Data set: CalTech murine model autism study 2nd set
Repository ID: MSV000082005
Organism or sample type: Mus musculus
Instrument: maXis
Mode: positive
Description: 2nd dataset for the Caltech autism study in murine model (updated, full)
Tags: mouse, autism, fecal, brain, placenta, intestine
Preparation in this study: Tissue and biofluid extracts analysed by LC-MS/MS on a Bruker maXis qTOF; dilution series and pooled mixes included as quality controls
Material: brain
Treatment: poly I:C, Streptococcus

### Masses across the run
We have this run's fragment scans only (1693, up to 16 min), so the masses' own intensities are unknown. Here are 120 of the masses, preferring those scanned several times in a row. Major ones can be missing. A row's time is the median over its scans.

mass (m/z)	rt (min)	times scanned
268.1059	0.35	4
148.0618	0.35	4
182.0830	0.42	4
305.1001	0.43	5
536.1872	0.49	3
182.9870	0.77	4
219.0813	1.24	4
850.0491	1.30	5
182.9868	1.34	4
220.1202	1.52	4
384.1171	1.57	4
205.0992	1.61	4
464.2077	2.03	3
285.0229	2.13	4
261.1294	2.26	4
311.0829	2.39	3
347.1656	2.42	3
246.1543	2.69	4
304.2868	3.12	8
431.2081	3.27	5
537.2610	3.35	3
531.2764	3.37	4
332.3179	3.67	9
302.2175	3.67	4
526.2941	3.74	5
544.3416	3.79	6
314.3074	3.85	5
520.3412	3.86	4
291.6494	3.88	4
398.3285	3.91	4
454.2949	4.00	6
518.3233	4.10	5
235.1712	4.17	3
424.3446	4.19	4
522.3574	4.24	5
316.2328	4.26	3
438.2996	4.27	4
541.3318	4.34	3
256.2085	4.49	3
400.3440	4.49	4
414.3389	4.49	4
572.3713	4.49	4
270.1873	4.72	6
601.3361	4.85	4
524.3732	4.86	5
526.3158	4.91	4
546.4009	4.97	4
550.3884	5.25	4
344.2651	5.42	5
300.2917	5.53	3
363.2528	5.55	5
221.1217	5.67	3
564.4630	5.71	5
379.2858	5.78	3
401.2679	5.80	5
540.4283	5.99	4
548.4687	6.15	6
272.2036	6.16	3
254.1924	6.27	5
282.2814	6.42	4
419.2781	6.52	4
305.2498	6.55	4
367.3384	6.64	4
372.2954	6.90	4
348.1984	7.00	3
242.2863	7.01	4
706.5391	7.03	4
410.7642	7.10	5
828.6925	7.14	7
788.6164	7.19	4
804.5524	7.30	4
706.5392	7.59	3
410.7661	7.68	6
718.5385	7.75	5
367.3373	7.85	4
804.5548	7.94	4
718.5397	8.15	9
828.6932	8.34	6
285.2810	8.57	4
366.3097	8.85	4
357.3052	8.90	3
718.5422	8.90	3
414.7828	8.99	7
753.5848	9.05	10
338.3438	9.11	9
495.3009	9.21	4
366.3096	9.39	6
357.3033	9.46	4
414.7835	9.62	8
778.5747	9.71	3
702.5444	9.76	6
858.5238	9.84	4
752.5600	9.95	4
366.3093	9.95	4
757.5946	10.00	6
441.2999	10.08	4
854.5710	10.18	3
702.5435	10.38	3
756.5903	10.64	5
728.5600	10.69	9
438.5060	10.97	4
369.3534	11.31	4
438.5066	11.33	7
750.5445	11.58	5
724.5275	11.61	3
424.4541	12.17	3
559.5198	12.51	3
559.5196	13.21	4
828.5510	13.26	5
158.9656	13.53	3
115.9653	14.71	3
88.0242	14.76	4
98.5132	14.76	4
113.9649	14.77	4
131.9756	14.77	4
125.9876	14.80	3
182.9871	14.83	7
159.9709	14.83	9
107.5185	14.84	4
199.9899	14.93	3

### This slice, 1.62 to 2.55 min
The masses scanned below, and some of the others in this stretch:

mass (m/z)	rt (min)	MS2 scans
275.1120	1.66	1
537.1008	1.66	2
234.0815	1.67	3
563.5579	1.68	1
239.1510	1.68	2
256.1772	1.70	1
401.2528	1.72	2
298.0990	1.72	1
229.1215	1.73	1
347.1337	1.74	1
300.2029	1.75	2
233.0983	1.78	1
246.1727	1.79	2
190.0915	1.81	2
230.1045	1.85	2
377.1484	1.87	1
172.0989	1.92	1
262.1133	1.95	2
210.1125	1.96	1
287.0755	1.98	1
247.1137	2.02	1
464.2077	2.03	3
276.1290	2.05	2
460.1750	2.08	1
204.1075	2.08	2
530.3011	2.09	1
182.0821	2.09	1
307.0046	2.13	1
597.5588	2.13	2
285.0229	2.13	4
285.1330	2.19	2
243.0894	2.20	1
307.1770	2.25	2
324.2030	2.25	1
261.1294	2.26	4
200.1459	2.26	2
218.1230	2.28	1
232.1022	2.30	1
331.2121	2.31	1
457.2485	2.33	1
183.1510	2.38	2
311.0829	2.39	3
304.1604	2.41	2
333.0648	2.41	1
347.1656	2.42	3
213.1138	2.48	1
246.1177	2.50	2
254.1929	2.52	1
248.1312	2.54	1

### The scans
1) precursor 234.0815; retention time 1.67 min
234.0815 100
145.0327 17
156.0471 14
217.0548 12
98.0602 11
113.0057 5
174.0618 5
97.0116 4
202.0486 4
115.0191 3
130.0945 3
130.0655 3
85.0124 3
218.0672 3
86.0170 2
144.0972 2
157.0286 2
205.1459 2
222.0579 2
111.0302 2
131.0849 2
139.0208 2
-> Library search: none. No formula scored well. Neutral losses: NH3 to 217.0548, C2H4O2 to 174.0618.

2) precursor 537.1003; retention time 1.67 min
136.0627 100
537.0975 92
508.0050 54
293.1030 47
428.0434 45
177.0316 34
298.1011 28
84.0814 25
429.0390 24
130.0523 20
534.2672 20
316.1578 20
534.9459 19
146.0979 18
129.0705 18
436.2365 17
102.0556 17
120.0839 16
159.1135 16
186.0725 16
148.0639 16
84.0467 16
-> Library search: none. No formula scored well. Small ions: 146.0979 C10H12N+, 102.0556 C4H8NO2+, 84.0814 C5H10N+, 84.0467 C4H6NO+. Often a marker: 84.0814 (lysine or pipecolate immonium), 84.0467 (glutamate or glutamine fragment); isomers are possible.

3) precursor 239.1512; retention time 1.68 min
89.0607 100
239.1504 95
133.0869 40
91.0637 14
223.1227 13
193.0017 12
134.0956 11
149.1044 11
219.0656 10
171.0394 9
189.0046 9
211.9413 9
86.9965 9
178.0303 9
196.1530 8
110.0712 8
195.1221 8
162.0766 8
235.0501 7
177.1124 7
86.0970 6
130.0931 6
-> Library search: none. No formula scored well. Small ions: 89.0607 C4H9O2+, 86.0970 C5H12N+. Often a marker: 89.0607 (polyethylene glycol unit); isomers are possible.

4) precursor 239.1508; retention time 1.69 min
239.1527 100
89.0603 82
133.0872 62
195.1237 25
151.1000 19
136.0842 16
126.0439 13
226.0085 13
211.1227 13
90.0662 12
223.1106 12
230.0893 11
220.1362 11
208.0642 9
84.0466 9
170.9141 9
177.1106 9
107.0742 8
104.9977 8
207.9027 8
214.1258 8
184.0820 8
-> Best ion formula, uncertain: C10H23O6+.
Structure candidates for C10H22O6 [M+H]+, most likely first:
  pentaethylene glycol, OCCOCCOCCOCCOCCO (45%)
  not listed (55%)
Peak formulas, by exact mass:
  239.1527 C10H23O6+ precursor
  195.1237 C8H19O5+ (C2H4O lost)
  133.0872 C6H13O3+
  89.0603 C4H9O2+

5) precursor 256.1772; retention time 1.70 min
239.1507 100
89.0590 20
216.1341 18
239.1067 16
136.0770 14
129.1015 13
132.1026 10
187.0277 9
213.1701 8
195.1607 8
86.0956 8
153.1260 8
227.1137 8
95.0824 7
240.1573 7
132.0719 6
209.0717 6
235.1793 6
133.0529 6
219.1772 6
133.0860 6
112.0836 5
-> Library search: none. No formula scored well. Neutral losses: NH3 to 239.1507. Small ions: 86.0956 C5H12N+.

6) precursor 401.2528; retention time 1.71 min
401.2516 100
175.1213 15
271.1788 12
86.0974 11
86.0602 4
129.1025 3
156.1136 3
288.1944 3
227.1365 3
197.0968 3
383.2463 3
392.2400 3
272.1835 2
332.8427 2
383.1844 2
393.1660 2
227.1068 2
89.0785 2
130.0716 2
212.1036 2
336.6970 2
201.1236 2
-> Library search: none. No formula scored well. Neutral losses: H2O to 383.2463. Small ions: 86.0974 C5H12N+, 86.0602 C4H8NO+. Often a marker: 86.0974 (leucine or isoleucine immonium); isomers are possible.

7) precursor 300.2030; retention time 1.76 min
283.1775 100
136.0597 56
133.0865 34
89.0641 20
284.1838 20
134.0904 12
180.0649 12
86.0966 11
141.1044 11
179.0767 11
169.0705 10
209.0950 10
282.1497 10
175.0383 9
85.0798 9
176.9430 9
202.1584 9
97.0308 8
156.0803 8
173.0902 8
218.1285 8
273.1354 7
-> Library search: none. No formula scored well. Neutral losses: NH3 to 283.1775. Small ions: 97.0308 C5H5O2+, 86.0966 C5H12N+.

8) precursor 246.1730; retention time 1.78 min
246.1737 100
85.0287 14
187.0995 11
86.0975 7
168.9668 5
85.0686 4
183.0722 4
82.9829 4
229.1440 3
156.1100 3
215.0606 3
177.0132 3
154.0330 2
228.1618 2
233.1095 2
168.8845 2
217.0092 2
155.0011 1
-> Best ion formula, uncertain: C12H24NO4+.
Peak formulas, by exact mass:
  246.1737 C12H24NO4+ precursor
  229.1440 C12H21O4+ (NH3 lost)
  228.1618 C12H22NO3+ (H2O lost)
  187.0995 C9H15O4+ (C3H9N lost)
  86.0975 C5H12N+
  85.0287 C4H5O2+

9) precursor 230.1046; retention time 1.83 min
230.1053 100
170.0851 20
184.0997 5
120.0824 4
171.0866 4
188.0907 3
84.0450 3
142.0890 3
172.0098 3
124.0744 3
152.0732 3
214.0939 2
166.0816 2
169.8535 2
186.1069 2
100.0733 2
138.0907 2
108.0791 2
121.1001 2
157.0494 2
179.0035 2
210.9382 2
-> Best ion formula, uncertain: C10H16NO5+. A better scan would help confirm this.

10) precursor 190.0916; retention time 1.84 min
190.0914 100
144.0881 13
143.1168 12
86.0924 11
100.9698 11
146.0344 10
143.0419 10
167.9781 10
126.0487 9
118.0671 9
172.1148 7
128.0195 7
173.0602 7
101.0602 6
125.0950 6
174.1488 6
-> Ion formula C8H16NO2S+; adduct and structure open. A better scan would help confirm this.

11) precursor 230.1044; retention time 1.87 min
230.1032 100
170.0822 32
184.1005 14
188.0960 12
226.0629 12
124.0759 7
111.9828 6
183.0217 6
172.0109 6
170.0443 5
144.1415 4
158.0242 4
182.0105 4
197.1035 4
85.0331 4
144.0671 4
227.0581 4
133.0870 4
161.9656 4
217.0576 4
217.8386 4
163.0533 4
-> Best ion formula, uncertain: C10H16NO5+. A better scan would help confirm this.

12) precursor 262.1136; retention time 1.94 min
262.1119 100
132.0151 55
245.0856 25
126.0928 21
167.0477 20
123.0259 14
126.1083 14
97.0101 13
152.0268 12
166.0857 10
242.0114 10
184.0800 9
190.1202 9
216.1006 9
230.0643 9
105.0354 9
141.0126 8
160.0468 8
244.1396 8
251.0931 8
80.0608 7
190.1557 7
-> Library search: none. No formula scored well.

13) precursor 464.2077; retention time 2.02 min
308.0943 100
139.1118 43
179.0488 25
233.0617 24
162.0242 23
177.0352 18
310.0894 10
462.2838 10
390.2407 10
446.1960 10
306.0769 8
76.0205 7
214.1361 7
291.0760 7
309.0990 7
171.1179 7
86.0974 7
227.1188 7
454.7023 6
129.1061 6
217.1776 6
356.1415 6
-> Likely 4-hydroxynonenal glutathione, CCCCCC(O)C(CC=O)SCC(NC(=O)CCC(N)C(=O)O)C(=O)NCC(=O)O or a close isomer (C19H33N3O8S, [M+H]+). Likely class: Carboxylic acids and derivatives.
Peak formulas, by exact mass:
  446.1960 C19H32N3O7S+ (H2O lost)
  356.1415 C13H26NO8S+
  308.0943 C10H18N3O6S+
  306.0769 C10H16N3O6S+
  227.1188 C14H15N2O+
  214.1361 C13H16N3+
  171.1179 C13H15+
  162.0242 C5H8NO3S+
  86.0974 C5H12N+

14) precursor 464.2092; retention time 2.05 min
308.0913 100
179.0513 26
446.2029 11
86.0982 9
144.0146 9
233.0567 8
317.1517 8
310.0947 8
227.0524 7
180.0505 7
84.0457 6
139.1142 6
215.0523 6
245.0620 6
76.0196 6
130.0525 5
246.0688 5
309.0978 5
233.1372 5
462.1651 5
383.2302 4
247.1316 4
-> Best ion formula, uncertain: C19H34N3O8S+.
Structure candidates for C19H33N3O8S [M+H]+, most likely first:
  GSHNA, CCCCCC1OC(O)CC1SCC(NC(=O)CCC(N)C(=O)O)C(=O)NCC(=O)O (39%)
  4-hydroxynonenal glutathione, CCCCCC(O)C(CC=O)SCC(NC(=O)CCC(N)C(=O)O)C(=O)NCC(=O)O (8%)
  not listed (53%)
Peak formulas, by exact mass:
  446.2029 C19H32N3O7S+ (H2O lost)
  317.1517 C17H21N2O4+
  308.0913 C10H18N3O6S+
  247.1316 C10H19N2O5+
  233.1372 C15H21S+
  233.0567 C11H9N2O4+
  139.1142 C9H15O+
  130.0525 C5H8NO3+
  86.0982 C5H12N+
  84.0457 C4H6NO+

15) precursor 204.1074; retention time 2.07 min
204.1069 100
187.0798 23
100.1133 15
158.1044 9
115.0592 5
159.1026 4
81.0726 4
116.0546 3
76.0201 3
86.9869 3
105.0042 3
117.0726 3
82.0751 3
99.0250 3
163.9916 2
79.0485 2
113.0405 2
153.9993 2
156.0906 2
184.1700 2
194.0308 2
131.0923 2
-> Likely formula C9H17NO2S ([M+H]+, ion C9H18NO2S+). A better scan would help confirm this.
Structure candidates for C9H17NO2S [M+H]+, most likely first:
  2-pentyl-1,3-thiazolidine-4-carboxylic acid, CCCCCC1NC(C(=O)O)CS1 (20%)
  2-pentan-2-yl-1,3-thiazolidine-4-carboxylic acid, CCCC(C)C1NC(C(=O)O)CS1 (8%)
  CC(C)CCC1NC(C(=O)O)CS1 (in silico) (3%)
  not listed (69%)
Peak formulas, by exact mass:
  204.1069 C9H18NO2S+ precursor
  187.0798 C9H15O2S+ (NH3 lost)
  116.0546 C5H10NS+ (C4H8O2 lost)
  115.0592 C6H11S+ (C3H7NO2 lost)
  100.1133 C6H14N+

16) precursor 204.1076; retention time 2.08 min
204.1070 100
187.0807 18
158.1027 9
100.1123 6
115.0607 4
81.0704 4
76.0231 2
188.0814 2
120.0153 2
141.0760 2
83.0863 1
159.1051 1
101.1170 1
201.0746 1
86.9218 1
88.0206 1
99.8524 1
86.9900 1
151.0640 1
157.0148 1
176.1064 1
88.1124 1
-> Likely formula C9H17NO2S ([M+H]+, ion C9H18NO2S+). Likely class: Carboxylic acids and derivatives.
Structure candidates for C9H17NO2S [M+H]+, most likely first:
  2-pentyl-1,3-thiazolidine-4-carboxylic acid, CCCCCC1NC(C(=O)O)CS1 (25%)
  2-pentan-2-yl-1,3-thiazolidine-4-carboxylic acid, CCCC(C)C1NC(C(=O)O)CS1 (10%)
  CC(C)CCC1NC(C(=O)O)CS1 (in silico) (6%)
  not listed (59%)
Peak formulas, by exact mass:
  204.1070 C9H18NO2S+ precursor
  187.0807 C9H15O2S+ (NH3 lost)
  158.1027 C8H16NS+ (CH2O2 lost)
  141.0760 C8H13S+ (CH5NO2 lost)
  100.1123 C6H14N+
  83.0863 C6H11+
  81.0704 C6H9+
  76.0231 C2H6NS+

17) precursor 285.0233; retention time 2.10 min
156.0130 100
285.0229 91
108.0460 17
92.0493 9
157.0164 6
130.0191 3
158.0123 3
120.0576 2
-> Tentatively Sulfachloropyridazine, Nc1ccc(S(=O)(=O)Nc2ccc(Cl)nn2)cc1 (C10H9ClN4O2S, [M+H]+). Likely class: Benzene and substituted derivatives.
Structure candidates for C10H9ClN4O2S [M+H]+, most likely first:
  Sulfachloropyridazine, Nc1ccc(S(=O)(=O)Nc2ccc(Cl)nn2)cc1 (65%)
  Sulfaclozine, Nc1ccc(S(=O)(=O)Nc2cncc(Cl)n2)cc1 (4%)
  not listed (31%)
Peak formulas, by exact mass:
  285.0229 C10H10ClN4O2S+ precursor
  156.0130 C6H6NO2S+
  108.0460 C6H6NO+
  92.0493 C6H6N+

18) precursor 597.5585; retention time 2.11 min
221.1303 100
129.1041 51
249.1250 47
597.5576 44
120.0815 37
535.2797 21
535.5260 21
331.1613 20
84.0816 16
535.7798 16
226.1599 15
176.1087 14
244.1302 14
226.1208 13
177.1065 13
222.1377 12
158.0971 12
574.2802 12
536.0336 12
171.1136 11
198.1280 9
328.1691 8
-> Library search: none. Candidate ion formulas, none certain: C36H73N2O4+, score 0.29. Small ions: 84.0816 C5H10N+. Often a marker: 84.0816 (lysine or pipecolate immonium); isomers are possible.

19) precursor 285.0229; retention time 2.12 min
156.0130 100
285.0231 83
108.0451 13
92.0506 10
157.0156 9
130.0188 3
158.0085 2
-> Tentatively Sulfachloropyridazine, Nc1ccc(S(=O)(=O)Nc2ccc(Cl)nn2)cc1 (C10H9ClN4O2S, [M+H]+). Likely class: Benzene and substituted derivatives.
Structure candidates for C10H9ClN4O2S [M+H]+, most likely first:
  Sulfachloropyridazine, Nc1ccc(S(=O)(=O)Nc2ccc(Cl)nn2)cc1 (65%)
  Sulfaclozine, Nc1ccc(S(=O)(=O)Nc2cncc(Cl)n2)cc1 (4%)
  not listed (31%)
Peak formulas, by exact mass:
  285.0231 C10H10ClN4O2S+ precursor
  156.0130 C6H6NO2S+
  108.0451 C6H6NO+
  92.0506 C6H6N+

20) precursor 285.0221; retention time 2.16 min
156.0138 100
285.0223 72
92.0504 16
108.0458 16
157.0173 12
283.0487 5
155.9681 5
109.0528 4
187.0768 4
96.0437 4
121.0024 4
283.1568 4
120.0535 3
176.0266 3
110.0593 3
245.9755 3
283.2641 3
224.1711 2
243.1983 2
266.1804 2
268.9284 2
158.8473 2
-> Tentatively Sulfachloropyridazine, Nc1ccc(S(=O)(=O)Nc2ccc(Cl)nn2)cc1 (C10H9ClN4O2S, [M+H]+). Likely class: Benzene and substituted derivatives.
Structure candidates for C10H9ClN4O2S [M+H]+, most likely first:
  Sulfachloropyridazine, Nc1ccc(S(=O)(=O)Nc2ccc(Cl)nn2)cc1 (63%)
  Sulfaclozine, Nc1ccc(S(=O)(=O)Nc2cncc(Cl)n2)cc1 (4%)
  not listed (33%)
Peak formulas, by exact mass:
  285.0223 C10H10ClN4O2S+ precursor
  156.0138 C6H6NO2S+
  155.9681 C6H3ClNS+
  108.0458 C6H6NO+
  92.0504 C6H6N+

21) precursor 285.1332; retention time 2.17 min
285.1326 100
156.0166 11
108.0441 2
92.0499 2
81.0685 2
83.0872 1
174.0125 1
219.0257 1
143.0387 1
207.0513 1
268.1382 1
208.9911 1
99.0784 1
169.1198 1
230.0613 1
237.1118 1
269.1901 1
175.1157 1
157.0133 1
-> Best ion formula, uncertain: C12H22NaO6+. This ion alone may not settle the call.

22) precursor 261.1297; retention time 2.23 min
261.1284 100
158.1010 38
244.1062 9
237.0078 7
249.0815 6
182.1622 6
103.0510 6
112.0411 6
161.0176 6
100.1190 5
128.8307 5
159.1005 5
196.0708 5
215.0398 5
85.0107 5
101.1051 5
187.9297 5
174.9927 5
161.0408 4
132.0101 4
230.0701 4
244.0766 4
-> Best ion formula, uncertain: C11H21N2O3S+. A better scan would help confirm this.

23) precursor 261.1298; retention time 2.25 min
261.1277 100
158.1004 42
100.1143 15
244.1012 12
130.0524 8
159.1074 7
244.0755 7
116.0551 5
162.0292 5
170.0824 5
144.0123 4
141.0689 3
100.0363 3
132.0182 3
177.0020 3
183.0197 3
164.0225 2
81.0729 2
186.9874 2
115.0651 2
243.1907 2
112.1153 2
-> Likely formula C11H20N2O3S ([M+H]+, ion C11H21N2O3S+).
Structure candidates for C11H20N2O3S [M+H]+, most likely first:
  2-[(2-pentyl-1,3-thiazolidine-4-carbonyl)amino]acetic acid, CCCCCC1NC(C(=O)NCC(=O)O)CS1 (47%)
  not listed (53%)
Peak formulas, by exact mass:
  261.1277 C11H21N2O3S+ precursor
  244.1012 C11H18NO3S+ (NH3 lost)
  170.0824 C8H12NO3+ (C3H9NS lost)
  158.1004 C8H16NS+
  144.0123 C5H6NO2S+
  130.0524 C5H8NO3+
  116.0551 C5H10NS+
  100.1143 C6H14N+

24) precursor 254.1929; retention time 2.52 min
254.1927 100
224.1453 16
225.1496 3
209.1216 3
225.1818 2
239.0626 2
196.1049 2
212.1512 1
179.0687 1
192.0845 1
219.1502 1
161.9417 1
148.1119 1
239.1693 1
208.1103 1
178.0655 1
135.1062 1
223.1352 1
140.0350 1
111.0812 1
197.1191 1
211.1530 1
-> Best ion formula, uncertain: C18H24N+. A better scan would help confirm this.
Peak formulas, by exact mass:
  254.1927 C18H24N+ precursor
  224.1453 C16H18N+ (C2H6 lost)
  148.1119 C10H14N+

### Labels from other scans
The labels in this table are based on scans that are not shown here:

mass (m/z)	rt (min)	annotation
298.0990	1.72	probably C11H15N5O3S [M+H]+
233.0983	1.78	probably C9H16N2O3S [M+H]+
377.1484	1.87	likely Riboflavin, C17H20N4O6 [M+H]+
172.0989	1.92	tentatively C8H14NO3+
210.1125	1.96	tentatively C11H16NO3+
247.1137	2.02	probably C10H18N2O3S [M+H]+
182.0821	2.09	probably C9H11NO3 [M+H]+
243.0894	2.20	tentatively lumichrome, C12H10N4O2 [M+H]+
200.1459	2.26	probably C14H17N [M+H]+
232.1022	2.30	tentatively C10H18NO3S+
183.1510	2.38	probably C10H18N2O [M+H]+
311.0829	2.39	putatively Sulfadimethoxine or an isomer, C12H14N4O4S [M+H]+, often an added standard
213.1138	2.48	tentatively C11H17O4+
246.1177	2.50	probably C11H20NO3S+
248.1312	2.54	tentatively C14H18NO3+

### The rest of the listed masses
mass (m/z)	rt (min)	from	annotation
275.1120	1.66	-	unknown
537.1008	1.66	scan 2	unknown
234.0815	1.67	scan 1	unknown
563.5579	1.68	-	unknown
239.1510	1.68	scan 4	tentatively C10H23O6+
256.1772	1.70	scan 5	unknown
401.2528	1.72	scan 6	unknown
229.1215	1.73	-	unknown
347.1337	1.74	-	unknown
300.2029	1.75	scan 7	unknown
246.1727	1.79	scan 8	tentatively C12H24NO4+
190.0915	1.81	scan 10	probably C8H16NO2S+
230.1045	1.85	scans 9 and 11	tentatively C10H16NO5+
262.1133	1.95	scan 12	unknown
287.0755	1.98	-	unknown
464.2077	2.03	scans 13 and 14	likely 4-hydroxynonenal glutathione or an isomer, C19H33N3O8S [M+H]+
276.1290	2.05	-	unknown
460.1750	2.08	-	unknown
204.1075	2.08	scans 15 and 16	probably C9H17NO2S [M+H]+
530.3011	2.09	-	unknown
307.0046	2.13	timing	probably [M+Na]+ of the molecule that gives 285.0229 (tentatively Sulfachloropyridazine), often an added standard
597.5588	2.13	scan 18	unknown
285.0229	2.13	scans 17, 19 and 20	tentatively Sulfachloropyridazine, C10H9ClN4O2S [M+H]+, often an added standard
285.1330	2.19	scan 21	tentatively C12H22NaO6+
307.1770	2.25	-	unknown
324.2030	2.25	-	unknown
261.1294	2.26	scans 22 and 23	probably C11H20N2O3S [M+H]+
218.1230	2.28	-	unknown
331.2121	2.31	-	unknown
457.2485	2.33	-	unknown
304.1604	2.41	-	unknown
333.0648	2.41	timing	probably [M+Na]+ of the molecule that gives 311.0829 (putatively Sulfadimethoxine or an isomer), often an added standard
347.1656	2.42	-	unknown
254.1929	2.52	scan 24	tentatively C18H24N+

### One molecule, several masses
- At 2.13 min, 2 masses probably come from one molecule, tentatively Sulfachloropyridazine (C10H9ClN4O2S), often an added standard: 285.0229 [M+H]+ and 307.0046 [M+Na]+.
- At 2.39 min, 2 masses probably come from one molecule, putatively Sulfadimethoxine or an isomer (C12H14N4O4S), often an added standard: 311.0829 [M+H]+ and 333.0648 [M+Na]+.